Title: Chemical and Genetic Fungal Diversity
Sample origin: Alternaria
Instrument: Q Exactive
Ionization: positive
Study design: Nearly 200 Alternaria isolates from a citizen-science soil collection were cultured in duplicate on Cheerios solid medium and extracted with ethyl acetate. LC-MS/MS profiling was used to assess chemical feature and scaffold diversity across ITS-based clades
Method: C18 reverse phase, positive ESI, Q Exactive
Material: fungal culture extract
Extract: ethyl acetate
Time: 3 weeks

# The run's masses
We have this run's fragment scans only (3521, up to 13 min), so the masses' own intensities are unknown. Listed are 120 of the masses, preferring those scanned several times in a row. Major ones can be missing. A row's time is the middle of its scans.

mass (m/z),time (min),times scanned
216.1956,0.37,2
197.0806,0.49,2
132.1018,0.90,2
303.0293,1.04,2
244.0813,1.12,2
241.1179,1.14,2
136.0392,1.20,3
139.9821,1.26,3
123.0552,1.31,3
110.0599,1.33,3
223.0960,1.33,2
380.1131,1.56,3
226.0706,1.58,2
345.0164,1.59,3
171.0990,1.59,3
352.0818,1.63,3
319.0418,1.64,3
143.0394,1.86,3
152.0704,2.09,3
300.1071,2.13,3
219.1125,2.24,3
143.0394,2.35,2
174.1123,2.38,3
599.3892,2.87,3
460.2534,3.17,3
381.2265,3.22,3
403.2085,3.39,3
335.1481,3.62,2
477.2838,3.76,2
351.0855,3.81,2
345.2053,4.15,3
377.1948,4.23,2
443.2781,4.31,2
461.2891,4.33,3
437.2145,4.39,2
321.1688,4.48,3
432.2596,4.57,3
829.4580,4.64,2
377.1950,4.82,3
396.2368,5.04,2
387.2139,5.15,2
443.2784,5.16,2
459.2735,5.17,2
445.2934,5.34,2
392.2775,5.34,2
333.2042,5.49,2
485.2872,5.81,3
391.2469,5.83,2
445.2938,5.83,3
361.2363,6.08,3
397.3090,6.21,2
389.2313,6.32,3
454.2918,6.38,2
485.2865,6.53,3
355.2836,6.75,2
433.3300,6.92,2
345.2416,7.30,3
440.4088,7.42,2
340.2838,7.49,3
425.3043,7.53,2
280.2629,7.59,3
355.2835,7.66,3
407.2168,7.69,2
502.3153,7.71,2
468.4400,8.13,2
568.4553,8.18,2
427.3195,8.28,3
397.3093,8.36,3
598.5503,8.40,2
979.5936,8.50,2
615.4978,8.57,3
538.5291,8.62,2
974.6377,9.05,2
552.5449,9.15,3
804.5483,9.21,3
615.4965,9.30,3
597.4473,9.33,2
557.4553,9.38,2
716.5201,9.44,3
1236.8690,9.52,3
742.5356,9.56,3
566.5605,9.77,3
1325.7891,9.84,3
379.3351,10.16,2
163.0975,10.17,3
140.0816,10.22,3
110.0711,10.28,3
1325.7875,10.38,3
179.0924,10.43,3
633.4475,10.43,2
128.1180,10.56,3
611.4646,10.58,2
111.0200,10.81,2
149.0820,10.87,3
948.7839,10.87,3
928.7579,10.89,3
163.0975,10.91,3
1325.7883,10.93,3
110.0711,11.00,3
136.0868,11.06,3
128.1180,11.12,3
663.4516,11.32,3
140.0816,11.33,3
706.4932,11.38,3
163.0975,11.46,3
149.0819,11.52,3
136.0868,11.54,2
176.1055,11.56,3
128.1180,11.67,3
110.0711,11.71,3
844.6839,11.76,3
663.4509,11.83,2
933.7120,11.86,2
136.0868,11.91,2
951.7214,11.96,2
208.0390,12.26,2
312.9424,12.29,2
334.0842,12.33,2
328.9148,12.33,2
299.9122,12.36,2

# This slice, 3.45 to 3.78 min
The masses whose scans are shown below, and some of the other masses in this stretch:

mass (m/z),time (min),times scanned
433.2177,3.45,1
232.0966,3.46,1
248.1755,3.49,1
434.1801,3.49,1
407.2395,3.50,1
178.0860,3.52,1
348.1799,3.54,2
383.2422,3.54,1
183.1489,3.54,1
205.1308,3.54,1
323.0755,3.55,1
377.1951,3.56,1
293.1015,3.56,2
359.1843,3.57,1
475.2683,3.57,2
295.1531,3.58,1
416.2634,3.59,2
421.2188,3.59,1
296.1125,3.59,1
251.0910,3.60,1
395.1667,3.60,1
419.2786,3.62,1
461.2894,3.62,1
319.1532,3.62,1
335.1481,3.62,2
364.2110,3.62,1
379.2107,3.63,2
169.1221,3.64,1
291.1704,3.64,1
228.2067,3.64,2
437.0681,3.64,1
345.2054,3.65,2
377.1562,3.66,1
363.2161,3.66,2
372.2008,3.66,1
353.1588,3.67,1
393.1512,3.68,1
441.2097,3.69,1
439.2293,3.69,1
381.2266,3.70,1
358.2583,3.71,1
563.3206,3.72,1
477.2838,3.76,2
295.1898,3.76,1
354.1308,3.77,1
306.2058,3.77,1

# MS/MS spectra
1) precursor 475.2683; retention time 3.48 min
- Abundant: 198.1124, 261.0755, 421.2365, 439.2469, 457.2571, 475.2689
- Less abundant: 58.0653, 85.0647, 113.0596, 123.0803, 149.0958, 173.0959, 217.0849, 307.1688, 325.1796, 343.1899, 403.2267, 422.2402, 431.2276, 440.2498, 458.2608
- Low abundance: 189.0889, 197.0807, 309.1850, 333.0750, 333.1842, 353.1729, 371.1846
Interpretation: Ion formula C27H39O7+; adduct and structure open.
Peak assignments:
  475.2689 precursor
  457.2571 C27H37O6+ (H2O lost)
  439.2469 C27H35O5+ (2 H2O lost)
  421.2365 C27H33O4+ (3 H2O lost)
  403.2267 C27H31O3+
  371.1846 C22H27O5+
  343.1899 C21H27O4+
  325.1796 C21H25O3+
  309.1850 C21H25O2+
  261.0755 C14H13O5+
  217.0849 C13H13O3+
  197.0807 C10H13O4+
  173.0959 C12H13O+
  149.0958 C10H13O+
  123.0803 C8H11O+
  113.0596 C6H9O2+
  85.0647 C5H9O+

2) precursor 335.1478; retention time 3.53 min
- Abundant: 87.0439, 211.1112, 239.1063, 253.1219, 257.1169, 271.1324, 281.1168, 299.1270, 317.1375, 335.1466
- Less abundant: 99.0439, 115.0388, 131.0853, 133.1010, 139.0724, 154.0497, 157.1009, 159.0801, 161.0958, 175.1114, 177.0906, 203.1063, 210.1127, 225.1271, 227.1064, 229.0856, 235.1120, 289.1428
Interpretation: Ion formula C18H23O6+; adduct and structure open.
Peak assignments:
  335.1466 precursor
  317.1375 C18H21O5+ (H2O lost)
  299.1270 C18H19O4+ (2 H2O lost)
  289.1428 C17H21O4+ (CH2O2 lost)
  281.1168 C18H17O3+ (3 H2O lost)
  271.1324 C17H19O3+ (CH2O2 + H2O lost)
  257.1169 C16H17O3+ (C2H6O3 lost)
  253.1219 C17H17O2+
  239.1063 C16H15O2+
  235.1120 C17H15O+
  229.0856 C14H13O3+
  227.1064 C15H15O2+
  225.1271 C16H17O+
  211.1112 C15H15O+
  203.1063 C13H15O2+
  177.0906 C11H13O2+
  175.1114 C12H15O+
  161.0958 C11H13O+
  159.0801 C11H11O+
  157.1009 C12H13+
  133.1010 C10H13+
  131.0853 C10H11+
  115.0388 C5H7O3+
  99.0439 C5H7O2+
  87.0439 C4H7O2+

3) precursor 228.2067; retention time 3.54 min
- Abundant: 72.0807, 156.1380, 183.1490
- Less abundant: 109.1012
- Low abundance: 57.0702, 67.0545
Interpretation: Ion formula C12H26N3O+; adduct and structure open.
Peak assignments:
  183.1490 C10H19N2O+ (C2H7N lost)
  156.1380 C9H18NO+ (C3H8N2 lost)
  109.1012 C8H13+
  72.0807 C4H10N+
  67.0545 C5H7+
  57.0702 C4H9+

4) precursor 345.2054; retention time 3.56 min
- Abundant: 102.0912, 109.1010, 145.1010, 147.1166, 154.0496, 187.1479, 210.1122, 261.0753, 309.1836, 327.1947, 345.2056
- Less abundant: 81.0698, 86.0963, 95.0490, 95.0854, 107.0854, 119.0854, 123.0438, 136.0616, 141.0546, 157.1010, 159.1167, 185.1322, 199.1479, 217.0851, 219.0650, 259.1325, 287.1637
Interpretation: Neutral losses: H2O to 327.1947, 2 H2O to 309.1836, C6H10O4 to 199.1479. Fragments with one fitting formula: 159.1167 C12H15+, 157.1010 C12H13+, 147.1166 C11H15+, 145.1010 C11H13+, 141.0546 C7H9O3+, 136.0616 C5H6N5+, 123.0438 C7H7O2+, 119.0854 C9H11+, 109.1010 C8H13+, 107.0854 C8H11+, 102.0912 C5H12NO+, 95.0854 C7H11+, 95.0490 C6H7O+, 86.0963 C5H12N+, 81.0698 C6H9+. Possible markers: 136.0616 (protonated adenine), 86.0963 (leucine or isoleucine immonium).

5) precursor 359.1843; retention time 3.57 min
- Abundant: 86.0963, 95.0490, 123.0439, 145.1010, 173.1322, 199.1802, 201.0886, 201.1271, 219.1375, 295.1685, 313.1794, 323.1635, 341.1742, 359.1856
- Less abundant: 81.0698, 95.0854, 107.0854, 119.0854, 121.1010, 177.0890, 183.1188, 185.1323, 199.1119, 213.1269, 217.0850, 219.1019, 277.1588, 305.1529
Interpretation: Neutral losses: H2O to 341.1742, 2 H2O to 323.1635, CH2O2 to 313.1794, CH2O2 + H2O to 295.1685. Fragments with one fitting formula: 173.1322 C13H17+, 145.1010 C11H13+, 123.0439 C7H7O2+, 119.0854 C9H11+, 107.0854 C8H11+, 95.0854 C7H11+, 95.0490 C6H7O+, 86.0963 C5H12N+, 81.0698 C6H9+. Possible markers: 86.0963 (leucine or isoleucine immonium).

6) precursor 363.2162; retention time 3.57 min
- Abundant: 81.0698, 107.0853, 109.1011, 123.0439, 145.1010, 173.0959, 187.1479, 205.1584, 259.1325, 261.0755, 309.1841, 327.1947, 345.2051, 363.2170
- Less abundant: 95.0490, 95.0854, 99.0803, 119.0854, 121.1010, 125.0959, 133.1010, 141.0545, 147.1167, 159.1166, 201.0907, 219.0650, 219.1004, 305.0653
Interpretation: Ion formula C21H31O5+; adduct and structure open.
Peak assignments:
  363.2170 precursor
  345.2051 C21H29O4+ (H2O lost)
  327.1947 C21H27O3+ (2 H2O lost)
  309.1841 C21H25O2+ (3 H2O lost)
  259.1325 C16H19O3+
  219.1004 C13H15O3+
  219.0650 C12H11O4+
  205.1584 C14H21O+
  201.0907 C13H13O2+
  187.1479 C14H19+
  173.0959 C12H13O+
  159.1166 C12H15+
  147.1167 C11H15+
  145.1010 C11H13+
  141.0545 C7H9O3+
  133.1010 C10H13+
  125.0959 C8H13O+
  123.0439 C7H7O2+
  119.0854 C9H11+
  109.1011 C8H13+
  107.0853 C8H11+
  99.0803 C6H11O+
  95.0854 C7H11+
  95.0490 C6H7O+
  81.0698 C6H9+

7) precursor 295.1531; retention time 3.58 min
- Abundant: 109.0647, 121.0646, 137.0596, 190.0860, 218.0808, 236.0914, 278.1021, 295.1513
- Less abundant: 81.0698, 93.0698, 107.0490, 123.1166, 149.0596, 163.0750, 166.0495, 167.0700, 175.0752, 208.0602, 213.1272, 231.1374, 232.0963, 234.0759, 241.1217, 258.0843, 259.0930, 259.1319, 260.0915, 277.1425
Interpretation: Neutral losses: H2O to 277.1425, 2 H2O to 259.1319, 3 H2O to 241.1217, CH2O2 + H2O to 231.1374. Fragments with one fitting formula: 137.0596 C8H9O2+, 123.1166 C9H15+, 121.0646 C8H9O+, 109.0647 C7H9O+, 107.0490 C7H7O+, 93.0698 C7H9+, 81.0698 C6H9+.

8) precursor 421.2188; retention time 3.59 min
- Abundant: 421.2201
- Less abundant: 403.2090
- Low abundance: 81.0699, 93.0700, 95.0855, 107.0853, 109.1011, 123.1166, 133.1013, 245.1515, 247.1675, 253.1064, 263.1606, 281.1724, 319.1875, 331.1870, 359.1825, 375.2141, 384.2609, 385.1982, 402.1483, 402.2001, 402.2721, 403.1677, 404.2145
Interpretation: Ion C21H34NaO7+, likely [M+Na]+ of C21H34O7; structure open.
Peak assignments:
  421.2201 precursor
  403.2090 C21H32NaO6+ (H2O lost)
  375.2141 C20H32NaO5+ (CH2O2 lost)
  359.1825 C19H28NaO5+ (C2H6O2 lost)
  331.1870 C18H28NaO4+ (C3H6O3 lost)
  319.1875 C17H28NaO4+
  281.1724 C14H26NaO4+
  263.1606 C14H24NaO3+
  253.1064 C13H17O5+
  245.1515 C14H22NaO2+
  133.1013 C10H13+
  123.1166 C9H15+
  109.1011 C8H13+
  107.0853 C8H11+
  95.0855 C7H11+
  93.0700 C7H9+
  81.0699 C6H9+

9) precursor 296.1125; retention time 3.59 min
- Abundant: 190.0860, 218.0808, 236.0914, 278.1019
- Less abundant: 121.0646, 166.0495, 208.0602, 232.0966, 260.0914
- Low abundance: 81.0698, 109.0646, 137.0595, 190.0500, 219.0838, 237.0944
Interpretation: Ion C14H18NO6+, likely [M+H]+ of C14H17NO6; structure open.
Peak assignments:
  278.1019 C14H16NO5+ (H2O lost)
  260.0914 C14H14NO4+ (2 H2O lost)
  236.0914 C12H14NO4+ (C2H4O2 lost)
  232.0966 C13H14NO3+ (CH2O2 + H2O lost)
  218.0808 C12H12NO3+ (C2H6O3 lost)
  208.0602 C10H10NO4+ (C4H8O2 lost)
  190.0860 C11H12NO2+
  190.0500 C10H8NO3+
  166.0495 C8H8NO3+
  137.0595 C8H9O2+
  121.0646 C8H9O+
  109.0646 C7H9O+
  81.0698 C6H9+

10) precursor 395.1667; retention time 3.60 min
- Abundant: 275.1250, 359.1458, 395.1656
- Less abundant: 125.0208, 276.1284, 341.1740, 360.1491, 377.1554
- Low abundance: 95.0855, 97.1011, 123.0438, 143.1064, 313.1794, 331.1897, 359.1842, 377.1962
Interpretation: Ion C18H28NaO8+, likely [M+Na]+ of C18H28O8; structure open.
Peak assignments:
  395.1656 precursor
  377.1554 C18H26NaO7+ (H2O lost)
  275.1250 C14H20NaO4+
  143.1064 C8H15O2+
  125.0208 C4H6NaO3+
  123.0438 C7H7O2+
  97.1011 C7H13+
  95.0855 C7H11+

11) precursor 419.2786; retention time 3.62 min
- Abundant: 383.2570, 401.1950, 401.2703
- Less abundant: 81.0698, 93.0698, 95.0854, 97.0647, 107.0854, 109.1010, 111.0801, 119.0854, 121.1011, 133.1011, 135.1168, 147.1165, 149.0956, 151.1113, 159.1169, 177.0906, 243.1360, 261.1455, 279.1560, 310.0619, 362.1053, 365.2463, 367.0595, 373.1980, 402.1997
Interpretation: Ion formula C25H39O5+; adduct and structure open. A better scan would help confirm this.
Peak assignments:
  383.2570 C25H35O3+ (2 H2O lost)
  365.2463 C25H33O2+ (3 H2O lost)
  177.0906 C11H13O2+
  159.1169 C12H15+
  151.1113 C10H15O+
  149.0956 C10H13O+
  147.1165 C11H15+
  135.1168 C10H15+
  133.1011 C10H13+
  119.0854 C9H11+
  111.0801 C7H11O+
  109.1010 C8H13+
  107.0854 C8H11+
  97.0647 C6H9O+
  95.0854 C7H11+
  93.0698 C7H9+
  81.0698 C6H9+

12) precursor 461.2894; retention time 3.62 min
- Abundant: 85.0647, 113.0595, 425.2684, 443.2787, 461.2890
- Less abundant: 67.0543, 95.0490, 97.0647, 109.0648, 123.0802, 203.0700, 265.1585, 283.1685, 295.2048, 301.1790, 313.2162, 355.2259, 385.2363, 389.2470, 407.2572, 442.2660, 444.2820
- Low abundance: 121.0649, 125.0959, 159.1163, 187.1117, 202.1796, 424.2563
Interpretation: Ion formula C27H41O6+; adduct and structure open.
Peak assignments:
  461.2890 precursor
  443.2787 C27H39O5+ (H2O lost)
  425.2684 C27H37O4+ (2 H2O lost)
  407.2572 C27H35O3+ (3 H2O lost)
  389.2470 C27H33O2+
  385.2363 C24H33O4+ (C3H8O2 lost)
  355.2259 C23H31O3+
  313.2162 C21H29O2+
  301.1790 C19H25O3+
  295.2048 C21H27O+
  283.1685 C19H23O2+
  203.0700 C12H11O3+
  187.1117 C13H15O+
  159.1163 C12H15+
  125.0959 C8H13O+
  123.0802 C8H11O+
  121.0649 C8H9O+
  113.0595 C6H9O2+
  109.0648 C7H9O+
  97.0647 C6H9O+
  95.0490 C6H7O+
  85.0647 C5H9O+
  67.0543 C5H7+

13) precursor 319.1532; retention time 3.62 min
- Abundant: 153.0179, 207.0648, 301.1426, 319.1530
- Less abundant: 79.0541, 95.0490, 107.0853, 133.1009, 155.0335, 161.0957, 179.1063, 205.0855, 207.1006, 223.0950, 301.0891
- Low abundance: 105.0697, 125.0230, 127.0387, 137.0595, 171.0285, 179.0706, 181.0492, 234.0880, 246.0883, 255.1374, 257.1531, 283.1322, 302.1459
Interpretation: Ion formula C18H23O5+; adduct and structure open.
Peak assignments:
  319.1530 precursor
  301.1426 C18H21O4+ (H2O lost)
  283.1322 C18H19O3+ (2 H2O lost)
  257.1531 C17H21O2+ (CH2O3 lost)
  255.1374 C17H19O2+ (CH2O2 + H2O lost)
  246.0883 C14H14O4+•
  234.0880 C13H14O4+•
  207.1006 C12H15O3+
  207.0648 C11H11O4+
  205.0855 C12H13O3+
  181.0492 C9H9O4+
  179.1063 C11H15O2+
  179.0706 C10H11O3+
  171.0285 C7H7O5+
  161.0957 C11H13O+
  155.0335 C7H7O4+
  153.0179 C7H5O4+
  137.0595 C8H9O2+
  133.1009 C10H13+
  127.0387 C6H7O3+
  125.0230 C6H5O3+
  107.0853 C8H11+
  105.0697 C8H9+
  95.0490 C6H7O+
  79.0541 C6H7+

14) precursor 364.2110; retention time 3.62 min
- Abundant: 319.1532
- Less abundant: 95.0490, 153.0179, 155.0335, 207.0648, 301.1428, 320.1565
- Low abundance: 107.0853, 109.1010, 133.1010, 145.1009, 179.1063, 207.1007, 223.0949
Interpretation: Ion formula C20H30NO5+; adduct and structure open.
Peak assignments:
  319.1532 C18H23O5+ (C2H7N lost)
  301.1428 C18H21O4+
  207.1007 C12H15O3+
  207.0648 C11H11O4+
  179.1063 C11H15O2+
  155.0335 C7H7O4+
  153.0179 C7H5O4+
  145.1009 C11H13+
  133.1010 C10H13+
  109.1010 C8H13+
  107.0853 C8H11+
  95.0490 C6H7O+

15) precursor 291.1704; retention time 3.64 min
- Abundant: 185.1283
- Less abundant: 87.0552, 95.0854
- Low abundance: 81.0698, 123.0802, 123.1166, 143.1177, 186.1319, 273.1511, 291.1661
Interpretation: Tentative formulas, best first: C16H23N2O3+, score 0.50. Top candidate: [M+H]+ of C16H22N2O3. Under C16H23N2O3+: peaks explained: 185.1283 C9H17N2O2+, 143.1177 C7H15N2O+, 123.1166 C9H15+, 123.0802 C8H11O+, 95.0854 C7H11+, 87.0552 C3H7N2O+, 81.0698 C6H9+.

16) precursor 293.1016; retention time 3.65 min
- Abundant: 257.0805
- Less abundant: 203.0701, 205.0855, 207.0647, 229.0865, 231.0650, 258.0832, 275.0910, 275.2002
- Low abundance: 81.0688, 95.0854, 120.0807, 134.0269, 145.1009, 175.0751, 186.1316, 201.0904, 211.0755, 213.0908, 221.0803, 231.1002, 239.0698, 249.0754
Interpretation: Ion C15H17O6+, likely [M+H]+ of C15H16O6; structure open.
Chance of each structure for C15H16O6 [M+H]+:
  Altenuene, COc1cc(O)c2c(c1)C1=CC(O)C(O)CC1(C)OC2=O, p=24%
  something else, p=76%
Peak assignments:
  275.0910 C15H15O5+ (H2O lost)
  257.0805 C15H13O4+ (2 H2O lost)
  249.0754 C13H13O5+ (C2H4O lost)
  239.0698 C15H11O3+ (3 H2O lost)
  231.1002 C14H15O3+ (CH2O3 lost)
  231.0650 C13H11O4+ (C2H6O2 lost)
  229.0865 C14H13O3+ (CH2O2 + H2O lost)
  221.0803 C12H13O4+ (C3H4O2 lost)
  213.0908 C14H13O2+ (CH4O4 lost)
  211.0755 C14H11O2+
  207.0647 C11H11O4+ (C4H6O2 lost)
  205.0855 C12H13O3+ (C3H4O3 lost)
  203.0701 C12H11O3+ (C3H6O3 lost)
  201.0904 C13H13O2+ (C2H4O4 lost)
  175.0751 C11H11O2+
  145.1009 C11H13+
  95.0854 C7H11+
  81.0688 C6H9+

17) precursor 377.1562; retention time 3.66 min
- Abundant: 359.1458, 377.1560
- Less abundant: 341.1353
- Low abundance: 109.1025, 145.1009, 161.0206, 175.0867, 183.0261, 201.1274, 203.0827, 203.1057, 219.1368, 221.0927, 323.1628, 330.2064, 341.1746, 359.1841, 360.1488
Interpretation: Ion C18H26NaO7+, likely [M+Na]+ of C18H26O7; structure open.
Peak assignments:
  377.1560 precursor
  359.1458 C18H24NaO6+ (H2O lost)
  219.1368 C14H19O2+
  203.1057 C13H15O2+
  201.1274 C14H17O+
  183.0261 C6H8NaO5+
  161.0206 C7H6NaO3+
  145.1009 C11H13+

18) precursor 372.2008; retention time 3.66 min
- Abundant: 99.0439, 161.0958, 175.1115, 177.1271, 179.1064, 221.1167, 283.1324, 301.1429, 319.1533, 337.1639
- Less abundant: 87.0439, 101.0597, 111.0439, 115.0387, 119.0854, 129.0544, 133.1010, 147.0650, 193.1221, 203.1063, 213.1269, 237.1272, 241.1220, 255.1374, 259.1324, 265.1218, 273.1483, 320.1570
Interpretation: Comes out with scan 17, and the two masses fit one molecule, C18H26O7, as [M+Na]+ there and [M+NH4]+ here. The ion is then C18H30NO7+.
Peak assignments:
  337.1639 C18H25O6+ (H2O + NH3 lost)
  319.1533 C18H23O5+ (2 H2O + NH3 lost)
  301.1429 C18H21O4+
  283.1324 C18H19O3+
  273.1483 C17H21O3+
  259.1324 C16H19O3+
  255.1374 C17H19O2+
  241.1220 C16H17O2+
  237.1272 C17H17O+
  221.1167 C13H17O3+
  213.1269 C15H17O+
  203.1063 C13H15O2+
  193.1221 C12H17O2+
  179.1064 C11H15O2+
  177.1271 C12H17O+
  175.1115 C12H15O+
  161.0958 C11H13O+
  147.0650 C6H11O4+
  133.1010 C10H13+
  129.0544 C6H9O3+
  119.0854 C9H11+
  115.0387 C5H7O3+
  111.0439 C6H7O2+
  101.0597 C5H9O2+
  99.0439 C5H7O2+
  87.0439 C4H7O2+

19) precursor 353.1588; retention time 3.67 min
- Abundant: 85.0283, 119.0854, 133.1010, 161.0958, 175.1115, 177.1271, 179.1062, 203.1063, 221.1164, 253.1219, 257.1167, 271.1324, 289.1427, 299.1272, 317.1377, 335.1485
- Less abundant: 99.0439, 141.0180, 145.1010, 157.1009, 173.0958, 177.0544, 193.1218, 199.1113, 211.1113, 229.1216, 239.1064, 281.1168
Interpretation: Ion C18H25O7+, likely [M+H]+ of C18H24O7; structure open.
Peak assignments:
  335.1485 C18H23O6+ (H2O lost)
  317.1377 C18H21O5+ (2 H2O lost)
  299.1272 C18H19O4+ (3 H2O lost)
  289.1427 C17H21O4+ (CH2O2 + H2O lost)
  281.1168 C18H17O3+
  271.1324 C17H19O3+
  257.1167 C16H17O3+
  253.1219 C17H17O2+
  239.1064 C16H15O2+
  229.1216 C15H17O2+
  221.1164 C13H17O3+
  211.1113 C15H15O+
  203.1063 C13H15O2+
  199.1113 C14H15O+
  193.1218 C12H17O2+
  179.1062 C11H15O2+
  177.1271 C12H17O+
  177.0544 C10H9O3+
  175.1115 C12H15O+
  173.0958 C12H13O+
  161.0958 C11H13O+
  157.1009 C12H13+
  145.1010 C11H13+
  141.0180 C6H5O4+
  133.1010 C10H13+
  119.0854 C9H11+
  99.0439 C5H7O2+
  85.0283 C4H5O2+

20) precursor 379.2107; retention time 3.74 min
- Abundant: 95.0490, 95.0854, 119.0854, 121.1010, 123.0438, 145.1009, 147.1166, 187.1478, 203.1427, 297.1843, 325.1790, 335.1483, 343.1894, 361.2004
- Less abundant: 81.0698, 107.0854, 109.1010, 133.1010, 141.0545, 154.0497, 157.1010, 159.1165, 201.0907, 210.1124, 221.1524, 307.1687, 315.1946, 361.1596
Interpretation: Ion formula C21H31O6+; adduct and structure open.
Peak assignments:
  361.2004 C21H29O5+ (H2O lost)
  343.1894 C21H27O4+ (2 H2O lost)
  335.1483 C18H23O6+ (C3H8 lost)
  325.1790 C21H25O3+ (3 H2O lost)
  315.1946 C20H27O3+ (CH2O2 + H2O lost)
  307.1687 C21H23O2+
  297.1843 C20H25O2+
  221.1524 C14H21O2+
  203.1427 C14H19O+
  201.0907 C13H13O2+
  187.1478 C14H19+
  159.1165 C12H15+
  157.1010 C12H13+
  147.1166 C11H15+
  145.1009 C11H13+
  141.0545 C7H9O3+
  133.1010 C10H13+
  123.0438 C7H7O2+
  119.0854 C9H11+
  109.1010 C8H13+
  107.0854 C8H11+
  95.0854 C7H11+
  95.0490 C6H7O+
  81.0698 C6H9+

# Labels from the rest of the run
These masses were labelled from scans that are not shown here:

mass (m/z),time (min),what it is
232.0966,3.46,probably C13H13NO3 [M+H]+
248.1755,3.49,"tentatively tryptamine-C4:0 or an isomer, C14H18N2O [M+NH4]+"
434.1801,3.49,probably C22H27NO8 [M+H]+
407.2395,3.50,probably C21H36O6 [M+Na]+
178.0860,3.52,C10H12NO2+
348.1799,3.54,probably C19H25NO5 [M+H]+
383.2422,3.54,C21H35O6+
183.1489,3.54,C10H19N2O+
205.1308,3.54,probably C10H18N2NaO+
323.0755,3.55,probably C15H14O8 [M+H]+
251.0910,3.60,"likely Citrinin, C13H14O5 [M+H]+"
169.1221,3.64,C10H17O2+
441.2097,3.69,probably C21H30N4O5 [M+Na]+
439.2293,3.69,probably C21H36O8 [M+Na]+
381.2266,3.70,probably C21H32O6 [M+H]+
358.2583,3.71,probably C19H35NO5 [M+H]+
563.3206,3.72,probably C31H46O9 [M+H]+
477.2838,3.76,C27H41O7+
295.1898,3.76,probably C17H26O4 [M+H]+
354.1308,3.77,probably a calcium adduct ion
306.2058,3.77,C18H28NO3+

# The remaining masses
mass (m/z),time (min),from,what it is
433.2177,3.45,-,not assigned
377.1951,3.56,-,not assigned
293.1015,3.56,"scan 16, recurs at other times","probably C15H16O6 [M+H]+ (perhaps background, or a peak's tail)"
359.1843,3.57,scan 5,not assigned
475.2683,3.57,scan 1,C27H39O7+
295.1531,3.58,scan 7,not assigned
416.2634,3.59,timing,probably [M+NH4]+ of the molecule that gives 421.2188 (C21H34O7)
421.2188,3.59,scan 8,probably C21H34O7 [M+Na]+
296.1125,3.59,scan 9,probably C14H17NO6 [M+H]+
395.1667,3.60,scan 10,probably C18H28O8 [M+Na]+
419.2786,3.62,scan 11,probably C25H39O5+
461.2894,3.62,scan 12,C27H41O6+
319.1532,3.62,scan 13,C18H23O5+
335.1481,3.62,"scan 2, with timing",probably [M+H-H2O]+ of the molecule that gives 353.1588 (C18H24O7)
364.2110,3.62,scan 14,C20H30NO5+
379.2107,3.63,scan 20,C21H31O6+
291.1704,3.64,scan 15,not assigned
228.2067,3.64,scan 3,C12H26N3O+
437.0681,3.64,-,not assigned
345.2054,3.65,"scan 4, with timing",probably [M+H-2H2O]+ of the molecule that gives 381.2266 (C21H32O6)
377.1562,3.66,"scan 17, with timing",probably [M+Na]+ of the molecule that gives 372.2008 (C18H26O7)
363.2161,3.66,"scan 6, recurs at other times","C21H31O5+ (perhaps background, or a peak's tail)"
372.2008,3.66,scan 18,probably C18H26O7 [M+NH4]+
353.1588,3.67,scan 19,probably C18H24O7 [M+H]+
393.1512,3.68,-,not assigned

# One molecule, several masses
- At 3.59 min, 2 masses probably come from one molecule, C21H34O7: 421.2188 [M+Na]+ and 416.2634 [M+NH4]+.
- At 3.66 min, 2 masses probably come from one molecule, C18H26O7: 372.2008 [M+NH4]+ and 377.1562 [M+Na]+.
- At 3.67 min, 2 masses probably come from one molecule, C18H24O7: 353.1588 [M+H]+ and 335.1481 [M+H-H2O]+.
- At 3.70 min, 2 masses probably come from one molecule, C21H32O6: 381.2266 [M+H]+ and 345.2054 [M+H-2H2O]+.